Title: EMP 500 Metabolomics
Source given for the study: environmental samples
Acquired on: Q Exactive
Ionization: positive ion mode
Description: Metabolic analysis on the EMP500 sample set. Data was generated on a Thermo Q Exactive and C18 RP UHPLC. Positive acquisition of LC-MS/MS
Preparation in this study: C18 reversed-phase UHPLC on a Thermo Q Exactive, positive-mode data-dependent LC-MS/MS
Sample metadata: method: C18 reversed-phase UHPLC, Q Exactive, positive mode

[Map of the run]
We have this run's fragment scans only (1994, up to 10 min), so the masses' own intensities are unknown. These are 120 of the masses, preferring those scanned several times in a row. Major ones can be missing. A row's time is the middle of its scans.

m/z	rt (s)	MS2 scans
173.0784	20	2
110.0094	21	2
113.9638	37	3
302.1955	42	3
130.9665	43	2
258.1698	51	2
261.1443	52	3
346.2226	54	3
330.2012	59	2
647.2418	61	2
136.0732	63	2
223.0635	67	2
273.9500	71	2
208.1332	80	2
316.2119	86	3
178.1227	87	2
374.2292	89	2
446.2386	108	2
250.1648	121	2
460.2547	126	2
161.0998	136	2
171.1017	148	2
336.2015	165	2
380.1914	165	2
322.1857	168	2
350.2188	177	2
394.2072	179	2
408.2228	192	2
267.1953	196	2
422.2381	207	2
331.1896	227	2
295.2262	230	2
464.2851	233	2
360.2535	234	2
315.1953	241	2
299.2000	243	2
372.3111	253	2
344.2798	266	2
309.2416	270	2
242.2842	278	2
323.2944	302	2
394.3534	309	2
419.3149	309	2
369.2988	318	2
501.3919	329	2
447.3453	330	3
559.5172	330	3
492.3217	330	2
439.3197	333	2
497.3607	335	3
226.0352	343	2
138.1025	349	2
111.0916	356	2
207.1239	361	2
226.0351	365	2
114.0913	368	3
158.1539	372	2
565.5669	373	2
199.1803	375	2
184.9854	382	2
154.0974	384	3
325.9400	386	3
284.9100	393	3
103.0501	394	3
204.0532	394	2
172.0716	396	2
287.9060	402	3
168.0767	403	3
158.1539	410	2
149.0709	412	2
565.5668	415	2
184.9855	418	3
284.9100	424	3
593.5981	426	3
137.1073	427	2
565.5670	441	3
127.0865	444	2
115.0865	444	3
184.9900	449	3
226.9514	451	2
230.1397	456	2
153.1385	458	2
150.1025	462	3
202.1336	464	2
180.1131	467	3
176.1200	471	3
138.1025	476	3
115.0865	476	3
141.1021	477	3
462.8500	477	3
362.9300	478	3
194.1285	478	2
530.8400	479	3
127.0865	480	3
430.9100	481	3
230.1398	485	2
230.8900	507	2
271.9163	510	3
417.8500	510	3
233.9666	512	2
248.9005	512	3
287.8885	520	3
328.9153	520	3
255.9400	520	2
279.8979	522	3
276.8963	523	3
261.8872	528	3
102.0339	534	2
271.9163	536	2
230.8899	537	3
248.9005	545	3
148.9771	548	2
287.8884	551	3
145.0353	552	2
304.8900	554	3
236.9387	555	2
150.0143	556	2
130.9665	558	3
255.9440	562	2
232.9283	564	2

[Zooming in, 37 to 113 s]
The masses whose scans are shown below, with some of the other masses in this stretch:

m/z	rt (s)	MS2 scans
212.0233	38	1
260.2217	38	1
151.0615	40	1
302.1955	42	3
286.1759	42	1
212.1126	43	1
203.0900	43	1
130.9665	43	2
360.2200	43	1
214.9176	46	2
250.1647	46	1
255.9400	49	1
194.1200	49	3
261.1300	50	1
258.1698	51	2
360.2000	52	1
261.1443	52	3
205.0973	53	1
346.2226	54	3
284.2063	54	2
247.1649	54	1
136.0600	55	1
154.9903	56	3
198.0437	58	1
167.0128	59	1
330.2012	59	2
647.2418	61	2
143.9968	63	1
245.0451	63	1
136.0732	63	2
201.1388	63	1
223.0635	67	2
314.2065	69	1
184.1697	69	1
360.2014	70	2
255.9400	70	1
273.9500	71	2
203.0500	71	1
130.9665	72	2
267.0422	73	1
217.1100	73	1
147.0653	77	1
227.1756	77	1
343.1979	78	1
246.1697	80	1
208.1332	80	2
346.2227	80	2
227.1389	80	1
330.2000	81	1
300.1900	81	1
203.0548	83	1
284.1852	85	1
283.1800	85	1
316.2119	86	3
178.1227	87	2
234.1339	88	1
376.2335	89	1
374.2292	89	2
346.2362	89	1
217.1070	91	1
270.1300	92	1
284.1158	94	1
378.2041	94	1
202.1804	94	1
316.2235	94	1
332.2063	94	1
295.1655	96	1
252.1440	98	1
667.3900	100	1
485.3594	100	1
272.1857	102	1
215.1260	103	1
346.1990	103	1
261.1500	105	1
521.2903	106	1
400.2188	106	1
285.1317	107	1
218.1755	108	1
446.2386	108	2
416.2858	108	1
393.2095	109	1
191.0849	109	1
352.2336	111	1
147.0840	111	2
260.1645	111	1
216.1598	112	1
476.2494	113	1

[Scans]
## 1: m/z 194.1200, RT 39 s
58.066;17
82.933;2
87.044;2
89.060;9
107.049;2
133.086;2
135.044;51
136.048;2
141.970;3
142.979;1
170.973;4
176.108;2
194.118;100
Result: Likely formula C11H15NO2 ([M+H]+, ion C11H16NO2+). (p = 0.84).
Ranked candidates for C11H15NO2 [M+H]+: Butyl 4-aminobenzoate, CCCCOC(=O)c1ccc(N)cc1, p=0.20; pentyl pyridine-4-carboxylate, CCCCCOC(=O)c1ccncc1, p=0.04; something else, p=0.76
Fragment ions: 194.118 C11H16NO2+ (precursor); 135.044 C8H7O2+ (loss of C3H9N); 107.049 C7H7O+ (loss of C4H9NO); 58.066 C3H8N+

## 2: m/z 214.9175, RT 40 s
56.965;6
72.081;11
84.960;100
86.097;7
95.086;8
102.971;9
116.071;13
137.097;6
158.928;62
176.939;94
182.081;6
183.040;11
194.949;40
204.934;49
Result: Reads as inorganic or metal-containing ion. (p = 0.80)

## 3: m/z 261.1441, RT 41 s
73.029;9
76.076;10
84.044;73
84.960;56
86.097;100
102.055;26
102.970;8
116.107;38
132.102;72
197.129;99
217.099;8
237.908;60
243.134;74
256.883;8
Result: [M+H]+ of C11H20N2O5; a weak lead is Glu-Leu, CC(C)CC(NC(=O)C(N)CCC(=O)O)C(=O)O or something close to it. (p = 0.52). Class: Carboxylic acids and derivatives.
Fragment ions: 243.134 C11H19N2O4+ (loss of H2O); 197.129 C10H17N2O2+ (loss of CH2O2 + H2O); 132.102 C6H14NO2+; 116.107 C6H14NO+; 102.055 C4H8NO2+; 86.097 C5H12N+; 84.044 C4H6NO+; 76.076 C3H10NO+; 73.029 C3H5O2+

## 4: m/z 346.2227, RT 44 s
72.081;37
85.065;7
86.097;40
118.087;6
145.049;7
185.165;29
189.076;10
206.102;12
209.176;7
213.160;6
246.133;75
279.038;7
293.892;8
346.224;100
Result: Likely formula C17H31NO6 ([M+H]+, ion C17H32NO6+). A better scan would help confirm this. (p = 0.74).
Ranked candidates for C17H31NO6 [M+H]+: COC(=O)CC(OCCN1C(C)(C)CC(O)CC1(C)C)C(=O)OC, p=0.10; CC1(C)CC(O)CC(C)(C)N1CCOC(=O)CCC(=O)OCCO (in silico), p=0.07; CC1(C)CC(O)CC(C)(C)N1CCOCCOC(=O)CCC(=O)O (in silico), p=0.04; something else, p=0.79
Fragment ions: 346.224 C17H32NO6+ (precursor); 246.133 C11H20NO5+; 206.102 C8H16NO5+; 189.076 C8H13O5+; 145.049 C6H9O4+; 118.087 C5H12NO2+; 86.097 C5H12N+; 85.065 C5H9O+; 72.081 C4H10N+

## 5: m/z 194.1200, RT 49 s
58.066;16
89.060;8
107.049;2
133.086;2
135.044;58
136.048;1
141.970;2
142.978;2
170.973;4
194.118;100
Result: Likely formula C11H15NO2 ([M+H]+, ion C11H16NO2+). (p = 0.84).
Ranked candidates for C11H15NO2 [M+H]+: Butyl 4-aminobenzoate, CCCCOC(=O)c1ccc(N)cc1, p=0.20; pentyl pyridine-4-carboxylate, CCCCCOC(=O)c1ccncc1, p=0.04; something else, p=0.76
Fragment ions: 194.118 C11H16NO2+ (precursor); 135.044 C8H7O2+ (loss of C3H9N); 107.049 C7H7O+ (loss of C4H9NO); 58.066 C3H8N+

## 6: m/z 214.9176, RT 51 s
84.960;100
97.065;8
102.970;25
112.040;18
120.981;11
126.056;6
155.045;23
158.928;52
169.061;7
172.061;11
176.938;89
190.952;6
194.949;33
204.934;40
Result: Reads as inorganic or metal-containing ion. (p = 0.80)

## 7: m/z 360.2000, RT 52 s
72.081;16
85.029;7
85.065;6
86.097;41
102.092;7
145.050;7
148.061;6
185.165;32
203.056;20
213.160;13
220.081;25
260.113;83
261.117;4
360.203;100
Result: Likely formula C17H29NO7 ([M+H]+, ion C17H30NO7+). A better scan would help confirm this. (p = 0.79).
Ranked candidates for C17H29NO7 [M+H]+: CC1(C)CC(OC(=O)CC(CC(=O)O)C(=O)O)CC(C)(C)N1CCO (in silico), p=0.11; something else, p=0.89
Fragment ions: 360.203 C17H30NO7+ (precursor); 260.113 C11H18NO6+; 220.081 C8H14NO6+; 203.056 C8H11O6+; 148.061 C5H10NO4+; 145.050 C6H9O4+; 102.092 C5H12NO+; 86.097 C5H12N+; 85.065 C5H9O+; 85.029 C4H5O2+; 72.081 C4H10N+

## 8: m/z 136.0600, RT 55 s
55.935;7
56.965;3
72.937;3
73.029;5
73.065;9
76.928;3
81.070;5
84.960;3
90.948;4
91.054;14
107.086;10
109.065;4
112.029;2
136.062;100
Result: Ion formula C4H10NO4+; adduct and structure open. May be an in-source fragment.

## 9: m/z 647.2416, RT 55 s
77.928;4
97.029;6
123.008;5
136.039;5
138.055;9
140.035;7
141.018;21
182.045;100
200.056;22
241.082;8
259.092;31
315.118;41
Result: Fragments with one fitting formula: 140.035 C6H6NO3+, 97.029 C5H5O2+. No confident formula. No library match.

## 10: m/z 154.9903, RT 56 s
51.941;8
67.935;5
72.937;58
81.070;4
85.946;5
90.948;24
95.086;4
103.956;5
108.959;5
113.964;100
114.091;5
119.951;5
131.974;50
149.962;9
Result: Reads as inorganic or metal-containing ion. (p = 0.80)

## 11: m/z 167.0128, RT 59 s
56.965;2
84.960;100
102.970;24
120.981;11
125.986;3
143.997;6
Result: Reads as inorganic or metal-containing ion. (p = 0.80)

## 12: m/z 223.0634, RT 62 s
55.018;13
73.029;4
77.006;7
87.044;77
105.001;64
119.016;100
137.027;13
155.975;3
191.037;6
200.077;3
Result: [M+H]+ of C8H14O5S; best candidate, uncertain: methyl 3-(3-methoxy-3-oxopropyl)sulfinylpropanoate, COC(=O)CCS(=O)CCC(=O)OC. (p = 0.53). Class: Carboxylic acids and derivatives.
Ranked candidates for C8H14O5S [M+H]+: methyl 3-(3-methoxy-3-oxopropyl)sulfinylpropanoate, COC(=O)CCS(=O)CCC(=O)OC, p=0.53; something else, p=0.47
Fragment ions: 191.037 C7H11O4S+ (loss of CH4O); 137.027 C4H9O3S+ (loss of C4H6O2); 119.016 C4H7O2S+; 105.001 C3H5O2S+; 87.044 C4H7O2+; 77.006 C2H5OS+; 55.018 C3H3O+

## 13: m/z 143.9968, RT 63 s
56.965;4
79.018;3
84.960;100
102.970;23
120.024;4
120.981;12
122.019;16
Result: Reads as inorganic or metal-containing ion. (p = 0.80)

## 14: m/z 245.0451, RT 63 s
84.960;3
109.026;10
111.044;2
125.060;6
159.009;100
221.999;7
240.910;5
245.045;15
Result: Comes out with scan 12, and together they fit one molecule, C8H14O5S, as [M+H]+ there and [M+Na]+ here. So this ion is probably C8H14NaO5S+.
Fragment ions: 245.045 C8H14NaO5S+ (precursor); 159.009 C4H8NaO3S+ (loss of C4H6O2); 125.060 C7H9O2+; 109.026 C4H6NaO2+

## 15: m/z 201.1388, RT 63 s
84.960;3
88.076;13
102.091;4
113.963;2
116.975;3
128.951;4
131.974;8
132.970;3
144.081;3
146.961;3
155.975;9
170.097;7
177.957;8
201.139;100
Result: Mass differences fit CH5N to 170.097. Fragments with one fitting formula: 170.097 C12H12N+, 144.081 C10H10N+. No confident formula. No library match.

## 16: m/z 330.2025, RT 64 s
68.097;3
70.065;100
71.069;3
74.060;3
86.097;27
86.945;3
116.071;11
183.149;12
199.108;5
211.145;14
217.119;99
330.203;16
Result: [M+H]+ of C15H27N3O5; a weak lead is Ile-Pro-Thr, CCC(C)C(N)C(=O)N1CCCC1C(=O)NC(C(=O)O)C(C)O or something close to it. (p = 0.61). Class: Carboxylic acids and derivatives.
Fragment ions: 330.203 C15H28N3O5+ (precursor); 217.119 C9H17N2O4+; 211.145 C11H19N2O2+; 199.108 C9H15N2O3+; 183.149 C10H19N2O+; 116.071 C5H10NO2+; 86.097 C5H12N+; 70.065 C4H8N+

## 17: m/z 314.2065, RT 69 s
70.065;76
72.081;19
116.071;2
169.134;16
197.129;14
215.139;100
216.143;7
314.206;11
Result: Likely formula C15H27N3O4 ([M+H]+, ion C15H28N3O4+). (p = 0.98). Class: Carboxylic acids and derivatives.
Ranked candidates for C15H27N3O4 [M+H]+: Val-Pro-Val, CC(C)C(N)C(=O)N1CCCC1C(=O)NC(C(=O)O)C(C)C, p=0.22; Pro-Val-Val, CC(C)C(NC(=O)C(NC(=O)C1CCCN1)C(C)C)C(=O)O, p=0.08; Val-Val-Pro, CC(C)C(N)C(=O)NC(C(=O)N1CCCC1C(=O)O)C(C)C, p=0.06; something else, p=0.64
Fragment ions: 314.206 C15H28N3O4+ (precursor); 215.139 C10H19N2O3+ (loss of C5H9NO); 197.129 C10H17N2O2+; 169.134 C9H17N2O+; 72.081 C4H10N+; 70.065 C4H8N+

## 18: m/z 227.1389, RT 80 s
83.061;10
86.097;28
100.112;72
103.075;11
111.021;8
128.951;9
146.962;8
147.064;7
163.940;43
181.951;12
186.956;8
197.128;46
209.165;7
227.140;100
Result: Tentative composition C11H19N2O3+. (p = 0.79).
Fragment ions: 227.140 C11H19N2O3+ (precursor); 197.128 C10H17N2O2+ (loss of CH2O); 103.075 C5H11O2+; 100.112 C6H14N+; 86.097 C5H12N+; 83.061 C4H7N2+

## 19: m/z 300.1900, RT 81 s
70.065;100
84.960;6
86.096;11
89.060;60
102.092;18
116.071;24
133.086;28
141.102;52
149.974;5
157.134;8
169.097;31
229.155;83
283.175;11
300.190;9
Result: Likely formula C14H25N3O4 ([M+H]+, ion C14H26N3O4+). (p = 0.95).
Ranked candidates for C14H25N3O4 [M+H]+: Ala-Pro-Ile, CCC(C)C(NC(=O)C1CCCN1C(=O)C(C)N)C(=O)O, p=0.48; Ala-Pro-Leu, CC(C)CC(NC(=O)C1CCCN1C(=O)C(C)N)C(=O)O, p=0.12; something else, p=0.40
Fragment ions: 300.190 C14H26N3O4+ (precursor); 229.155 C11H21N2O3+ (loss of C3H5NO); 169.097 C8H13N2O2+; 157.134 C8H17N2O+; 141.102 C7H13N2O+; 116.071 C5H10NO2+; 102.092 C5H12NO+; 86.096 C5H12N+; 70.065 C4H8N+

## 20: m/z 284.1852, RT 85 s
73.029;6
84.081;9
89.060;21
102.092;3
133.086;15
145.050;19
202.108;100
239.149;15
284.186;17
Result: Tentative composition C15H26NO4+. This ion alone may not settle the call. (p = 0.77).
Fragment ions: 284.186 C15H26NO4+ (precursor); 202.108 C9H16NO4+ (loss of C6H10); 145.050 C6H9O4+; 84.081 C5H10N+; 73.029 C3H5O2+

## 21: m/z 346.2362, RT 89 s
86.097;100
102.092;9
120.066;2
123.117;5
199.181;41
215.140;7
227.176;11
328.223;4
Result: Likely formula C16H31N3O5 ([M+H]+, ion C16H32N3O5+). (p = 1.00). Class: Polypeptides.
Fragment ions: 328.223 C16H30N3O4+ (loss of H2O); 227.176 C12H23N2O2+; 215.140 C10H19N2O3+; 199.181 C11H23N2O+; 123.117 C9H15+; 102.092 C5H12NO+; 86.097 C5H12N+

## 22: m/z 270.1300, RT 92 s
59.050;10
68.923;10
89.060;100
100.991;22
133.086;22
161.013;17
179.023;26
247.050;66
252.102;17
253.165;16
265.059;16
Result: Fragments with one fitting formula: 133.086 C6H13O3+, 89.060 C4H9O2+, 59.050 C3H7O+. No confident formula. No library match.

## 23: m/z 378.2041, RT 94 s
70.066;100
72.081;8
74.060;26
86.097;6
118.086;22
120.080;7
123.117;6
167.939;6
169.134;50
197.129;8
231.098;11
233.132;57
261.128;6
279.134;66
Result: Tentative composition C19H28N3O5+. A better scan would help confirm this. (p = 0.68).
Ranked candidates for C19H27N3O5 [M+H]+: Val-Tyr-Pro, CC(C)C(N)C(=O)NC(Cc1ccc(O)cc1)C(=O)N1CCCC1C(=O)O, p=0.17; Tyr-Val-Pro, CC(C)C(NC(=O)C(N)Cc1ccc(O)cc1)C(=O)N1CCCC1C(=O)O, p=0.12; something else, p=0.71
Fragment ions: 279.134 C14H19N2O4+ (loss of C5H9NO); 233.132 C18H17+; 231.098 C9H15N2O5+; 197.129 C10H17N2O2+; 169.134 C9H17N2O+; 123.117 C9H15+; 120.080 C8H10N+; 118.086 C5H12NO2+; 86.097 C5H12N+; 74.060 C3H8NO+; 72.081 C4H10N+; 70.066 C4H8N+

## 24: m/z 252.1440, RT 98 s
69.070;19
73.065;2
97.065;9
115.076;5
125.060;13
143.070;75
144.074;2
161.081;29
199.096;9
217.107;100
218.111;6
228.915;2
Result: Likely formula C10H18O6 ([M+NH4]+, ion C10H22NO6+). (p = 0.99). Class: Hydroxy acids and derivatives.
Ranked candidates for C10H18O6 [M+NH4]+: 7-(2,3-dihydroxypropoxy)-7-oxoheptanoic acid, O=C(O)CCCCCC(=O)OCC(O)CO (in silico), p=0.13; O=C(O)CCCCCC(=O)OC(CO)CO (in silico), p=0.05; something else, p=0.82
Fragment ions: 217.107 C10H17O5+ (loss of H2O + NH3); 199.096 C10H15O4+ (loss of 2 H2O + NH3); 161.081 C7H13O4+ (loss of C3H9NO2); 143.070 C7H11O3+; 125.060 C7H9O2+; 115.076 C6H11O2+; 97.065 C6H9O+; 69.070 C5H9+

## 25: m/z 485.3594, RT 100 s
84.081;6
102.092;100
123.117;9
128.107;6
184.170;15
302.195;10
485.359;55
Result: Likely CC1(C)CC(OC(=O)CCC(=O)OC2CC(C)(C)N(CCO)C(C)(C)C2)CC(C)(C)N1CCO (C26H48N2O6, [M+H]+). (p = 0.72). Class: Piperidines.
Ranked candidates for C26H48N2O6 [M+H]+: CC1(C)CC(OC(=O)CCC(=O)OC2CC(C)(C)N(CCO)C(C)(C)C2)CC(C)(C)N1CCO, p=0.72; CCON1C(C)(C)CC(OC(=O)CCC(=O)OC2CC(C)(C)N(OCC)C(C)(C)C2)CC1(C)C, p=0.04; something else, p=0.24
Fragment ions: 485.359 C26H49N2O6+ (precursor); 302.195 C15H28NO5+ (piece *OC(=O)CCC(=O)OC1CC(C)(C)N(CCO)C(C)(C)C1); 184.170 C11H22NO+ (piece *C1CC(C)(C)N(CCO)C(C)(C)C1); 128.107 C7H14NO+; 123.117 C9H15+; 102.092 C5H12NO+; 84.081 C5H10N+ tetrahydropyridinium (piperidine type)

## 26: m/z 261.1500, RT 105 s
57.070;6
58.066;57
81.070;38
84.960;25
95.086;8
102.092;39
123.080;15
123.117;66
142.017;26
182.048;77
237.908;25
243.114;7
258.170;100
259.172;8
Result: Fragments with one fitting formula: 123.117 C9H15+, 95.086 C7H11+, 81.070 C6H9+, 58.066 C3H8N+, 57.070 C4H9+. No confident formula. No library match.

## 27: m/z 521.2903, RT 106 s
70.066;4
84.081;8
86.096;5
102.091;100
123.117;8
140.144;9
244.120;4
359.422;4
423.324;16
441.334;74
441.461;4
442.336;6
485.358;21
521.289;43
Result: Mass differences fit SO3 to 441.334. Fragments with one fitting formula: 140.144 C9H18N+, 123.117 C9H15+, 84.081 C5H10N+. No confident formula. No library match.

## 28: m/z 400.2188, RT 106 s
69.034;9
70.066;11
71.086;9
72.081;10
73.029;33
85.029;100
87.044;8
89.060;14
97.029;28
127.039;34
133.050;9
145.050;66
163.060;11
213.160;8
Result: Likely formula C16H30O10 ([M+NH4]+, ion C16H34NO10+). (p = 0.93). Class: Fatty Acyls.
Ranked candidates for C16H30O10 [M+NH4]+: CC(C)CCOC1OC(COC2OCC(O)C(O)C2O)C(O)C(O)C1O, p=0.10; CCCCCOC1OC(COC2OCC(O)C(O)C2O)C(O)C(O)C1O (in silico), p=0.08; something else, p=0.82
Fragment ions: 163.060 C6H11O5+; 145.050 C6H9O4+; 133.050 C5H9O4+; 127.039 C6H7O3+; 97.029 C5H5O2+; 89.060 C4H9O2+; 87.044 C4H7O2+; 85.029 C4H5O2+; 73.029 C3H5O2+; 71.086 C5H11+; 69.034 C4H5O+

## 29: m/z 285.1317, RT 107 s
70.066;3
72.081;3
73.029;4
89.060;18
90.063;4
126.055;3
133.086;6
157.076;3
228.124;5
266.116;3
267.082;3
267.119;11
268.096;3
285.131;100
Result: Fragments with one fitting formula: 157.076 C10H9N2+, 89.060 C4H9O2+, 73.029 C3H5O2+, 72.081 C4H10N+, 70.066 C4H8N+. No confident formula. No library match.

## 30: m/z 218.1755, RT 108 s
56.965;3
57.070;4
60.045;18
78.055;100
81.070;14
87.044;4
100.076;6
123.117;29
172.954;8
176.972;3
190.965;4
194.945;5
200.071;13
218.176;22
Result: Likely formula C11H23NO3 ([M+H]+, ion C11H24NO3+). (p = 0.92).
Ranked candidates for C11H23NO3 [M+H]+: CC1(C)CC(O)CC(C)(C)N1CC(O)O (in silico), p=0.12; something else, p=0.88
Fragment ions: 218.176 C11H24NO3+ (precursor); 123.117 C9H15+; 100.076 C5H10NO+; 81.070 C6H9+; 78.055 C2H8NO2+; 60.045 C2H6NO+; 57.070 C4H9+

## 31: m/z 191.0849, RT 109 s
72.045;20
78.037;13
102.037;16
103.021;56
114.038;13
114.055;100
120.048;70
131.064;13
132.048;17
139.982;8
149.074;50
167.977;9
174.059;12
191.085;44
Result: Ion formula C7H15N2O2S+; adduct and structure open. (p = 1.00). Class: Carboxylic acids and derivatives.
Fragment ions: 191.085 C7H15N2O2S+ (precursor); 174.059 C7H12NO2S+ (loss of NH3); 149.074 C5H13N2OS+ (loss of C2H2O); 132.048 C5H10NOS+ (loss of C2H5NO); 131.064 C5H11N2S+ (loss of C2H4O2); 120.048 C4H10NOS+ (loss of C3H5NO); 114.055 C5H8NO2+ (loss of C2H7NS); 114.038 C5H8NS+ (loss of C2H7NO2); 103.021 C4H7OS+ (loss of C3H8N2O); 102.037 C4H8NS+ (loss of C3H7NO2); 78.037 C2H8NS+; 72.045 C3H6NO+

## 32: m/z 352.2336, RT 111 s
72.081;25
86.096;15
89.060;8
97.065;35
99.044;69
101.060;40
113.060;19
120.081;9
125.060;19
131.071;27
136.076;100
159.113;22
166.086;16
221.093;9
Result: Ion formula C16H34NO7+; adduct and structure open. (p = 0.94).
Fragment ions: 166.086 C9H12NO2+; 131.071 C6H11O3+; 125.060 C7H9O2+; 113.060 C6H9O2+; 101.060 C5H9O2+; 99.044 C5H7O2+; 97.065 C6H9O+; 89.060 C4H9O2+

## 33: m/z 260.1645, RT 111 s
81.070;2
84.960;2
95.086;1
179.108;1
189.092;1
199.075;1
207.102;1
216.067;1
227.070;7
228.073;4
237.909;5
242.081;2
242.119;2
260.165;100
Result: Tentative composition C16H22NO2+.

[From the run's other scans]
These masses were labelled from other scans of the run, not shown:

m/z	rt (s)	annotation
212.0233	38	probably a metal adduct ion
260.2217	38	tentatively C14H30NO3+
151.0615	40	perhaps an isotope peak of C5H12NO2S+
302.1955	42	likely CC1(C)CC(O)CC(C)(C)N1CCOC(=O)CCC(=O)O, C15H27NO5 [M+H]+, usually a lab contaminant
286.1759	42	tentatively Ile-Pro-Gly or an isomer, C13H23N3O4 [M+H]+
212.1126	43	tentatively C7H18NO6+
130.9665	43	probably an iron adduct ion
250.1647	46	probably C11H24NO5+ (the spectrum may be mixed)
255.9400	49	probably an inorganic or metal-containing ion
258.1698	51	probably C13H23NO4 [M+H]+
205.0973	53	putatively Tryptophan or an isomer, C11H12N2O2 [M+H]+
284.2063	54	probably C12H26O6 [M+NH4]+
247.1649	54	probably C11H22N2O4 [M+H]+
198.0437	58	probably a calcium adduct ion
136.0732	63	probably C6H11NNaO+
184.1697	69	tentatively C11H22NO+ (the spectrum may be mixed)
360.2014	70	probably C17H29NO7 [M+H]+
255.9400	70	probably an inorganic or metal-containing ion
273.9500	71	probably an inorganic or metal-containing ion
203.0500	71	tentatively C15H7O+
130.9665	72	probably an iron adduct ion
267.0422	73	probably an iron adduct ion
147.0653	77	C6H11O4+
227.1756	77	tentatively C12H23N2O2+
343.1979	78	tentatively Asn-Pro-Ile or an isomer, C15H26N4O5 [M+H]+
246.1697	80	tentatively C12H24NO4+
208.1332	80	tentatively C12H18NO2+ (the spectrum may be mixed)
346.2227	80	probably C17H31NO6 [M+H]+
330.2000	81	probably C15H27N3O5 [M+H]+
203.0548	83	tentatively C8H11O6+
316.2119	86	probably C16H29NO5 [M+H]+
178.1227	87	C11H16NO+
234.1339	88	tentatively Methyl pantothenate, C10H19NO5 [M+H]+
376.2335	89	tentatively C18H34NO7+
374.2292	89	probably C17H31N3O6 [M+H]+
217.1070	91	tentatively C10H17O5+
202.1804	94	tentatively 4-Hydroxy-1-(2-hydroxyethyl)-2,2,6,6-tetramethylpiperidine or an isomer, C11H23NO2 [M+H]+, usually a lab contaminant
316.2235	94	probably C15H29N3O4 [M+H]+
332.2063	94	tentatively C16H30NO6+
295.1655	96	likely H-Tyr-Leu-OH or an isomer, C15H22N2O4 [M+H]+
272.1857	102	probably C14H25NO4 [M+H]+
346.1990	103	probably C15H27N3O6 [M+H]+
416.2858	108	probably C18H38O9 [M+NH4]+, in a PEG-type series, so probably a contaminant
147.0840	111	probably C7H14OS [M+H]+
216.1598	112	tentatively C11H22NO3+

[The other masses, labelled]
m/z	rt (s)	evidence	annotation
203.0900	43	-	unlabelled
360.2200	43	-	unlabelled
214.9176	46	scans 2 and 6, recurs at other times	probably an inorganic or metal-containing ion (perhaps background, or a peak's tail)
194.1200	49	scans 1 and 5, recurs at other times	probably C11H15NO2 [M+H]+ (perhaps background, or a peak's tail)
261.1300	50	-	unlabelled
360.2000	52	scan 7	probably C17H29NO7 [M+H]+
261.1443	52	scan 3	tentatively Glu-Leu or an isomer, C11H20N2O5 [M+H]+
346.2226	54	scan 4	probably C17H31NO6 [M+H]+
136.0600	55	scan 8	probably C4H10NO4+
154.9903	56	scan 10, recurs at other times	probably an inorganic or metal-containing ion (perhaps background, or a peak's tail)
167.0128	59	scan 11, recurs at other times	probably an inorganic or metal-containing ion (perhaps background, or a peak's tail)
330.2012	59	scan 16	tentatively Ile-Pro-Thr or an isomer, C15H27N3O5 [M+H]+
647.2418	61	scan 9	unlabelled
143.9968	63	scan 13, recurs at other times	probably an inorganic or metal-containing ion (perhaps background, or a peak's tail)
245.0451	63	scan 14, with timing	probably [M+Na]+ of the molecule that gives 223.0635 (C8H14O5S)
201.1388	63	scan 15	unlabelled
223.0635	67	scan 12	tentatively methyl 3-(3-methoxy-3-oxopropyl)sulfinylpropanoate, C8H14O5S [M+H]+
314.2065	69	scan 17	probably C15H27N3O4 [M+H]+
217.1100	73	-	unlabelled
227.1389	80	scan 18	tentatively C11H19N2O3+
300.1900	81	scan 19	probably C14H25N3O4 [M+H]+
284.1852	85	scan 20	tentatively C15H26NO4+
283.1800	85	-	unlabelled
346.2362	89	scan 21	probably C16H31N3O5 [M+H]+
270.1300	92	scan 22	unlabelled
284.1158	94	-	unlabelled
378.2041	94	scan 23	tentatively C19H28N3O5+
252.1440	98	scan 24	probably C10H18O6 [M+NH4]+
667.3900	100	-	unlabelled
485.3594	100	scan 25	likely CC1(C)CC(OC(=O)CCC(=O)OC2CC(C)(C)N(CCO)C(C)(C)C2)CC(C)(C)N1CCO, C26H48N2O6 [M+H]+, usually a lab contaminant
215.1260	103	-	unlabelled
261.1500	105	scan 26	unlabelled
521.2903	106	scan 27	unlabelled
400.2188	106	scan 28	probably C16H30O10 [M+NH4]+
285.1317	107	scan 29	unlabelled
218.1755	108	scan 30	probably C11H23NO3 [M+H]+
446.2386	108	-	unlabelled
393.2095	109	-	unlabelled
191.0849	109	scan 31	C7H15N2O2S+
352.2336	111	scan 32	C16H34NO7+
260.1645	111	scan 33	tentatively C16H22NO2+
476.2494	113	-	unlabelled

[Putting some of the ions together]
- At 67 s, 2 masses probably come from one molecule, tentatively methyl 3-(3-methoxy-3-oxopropyl)sulfinylpropanoate (C8H14O5S): 223.0635 [M+H]+ and 245.0451 [M+Na]+.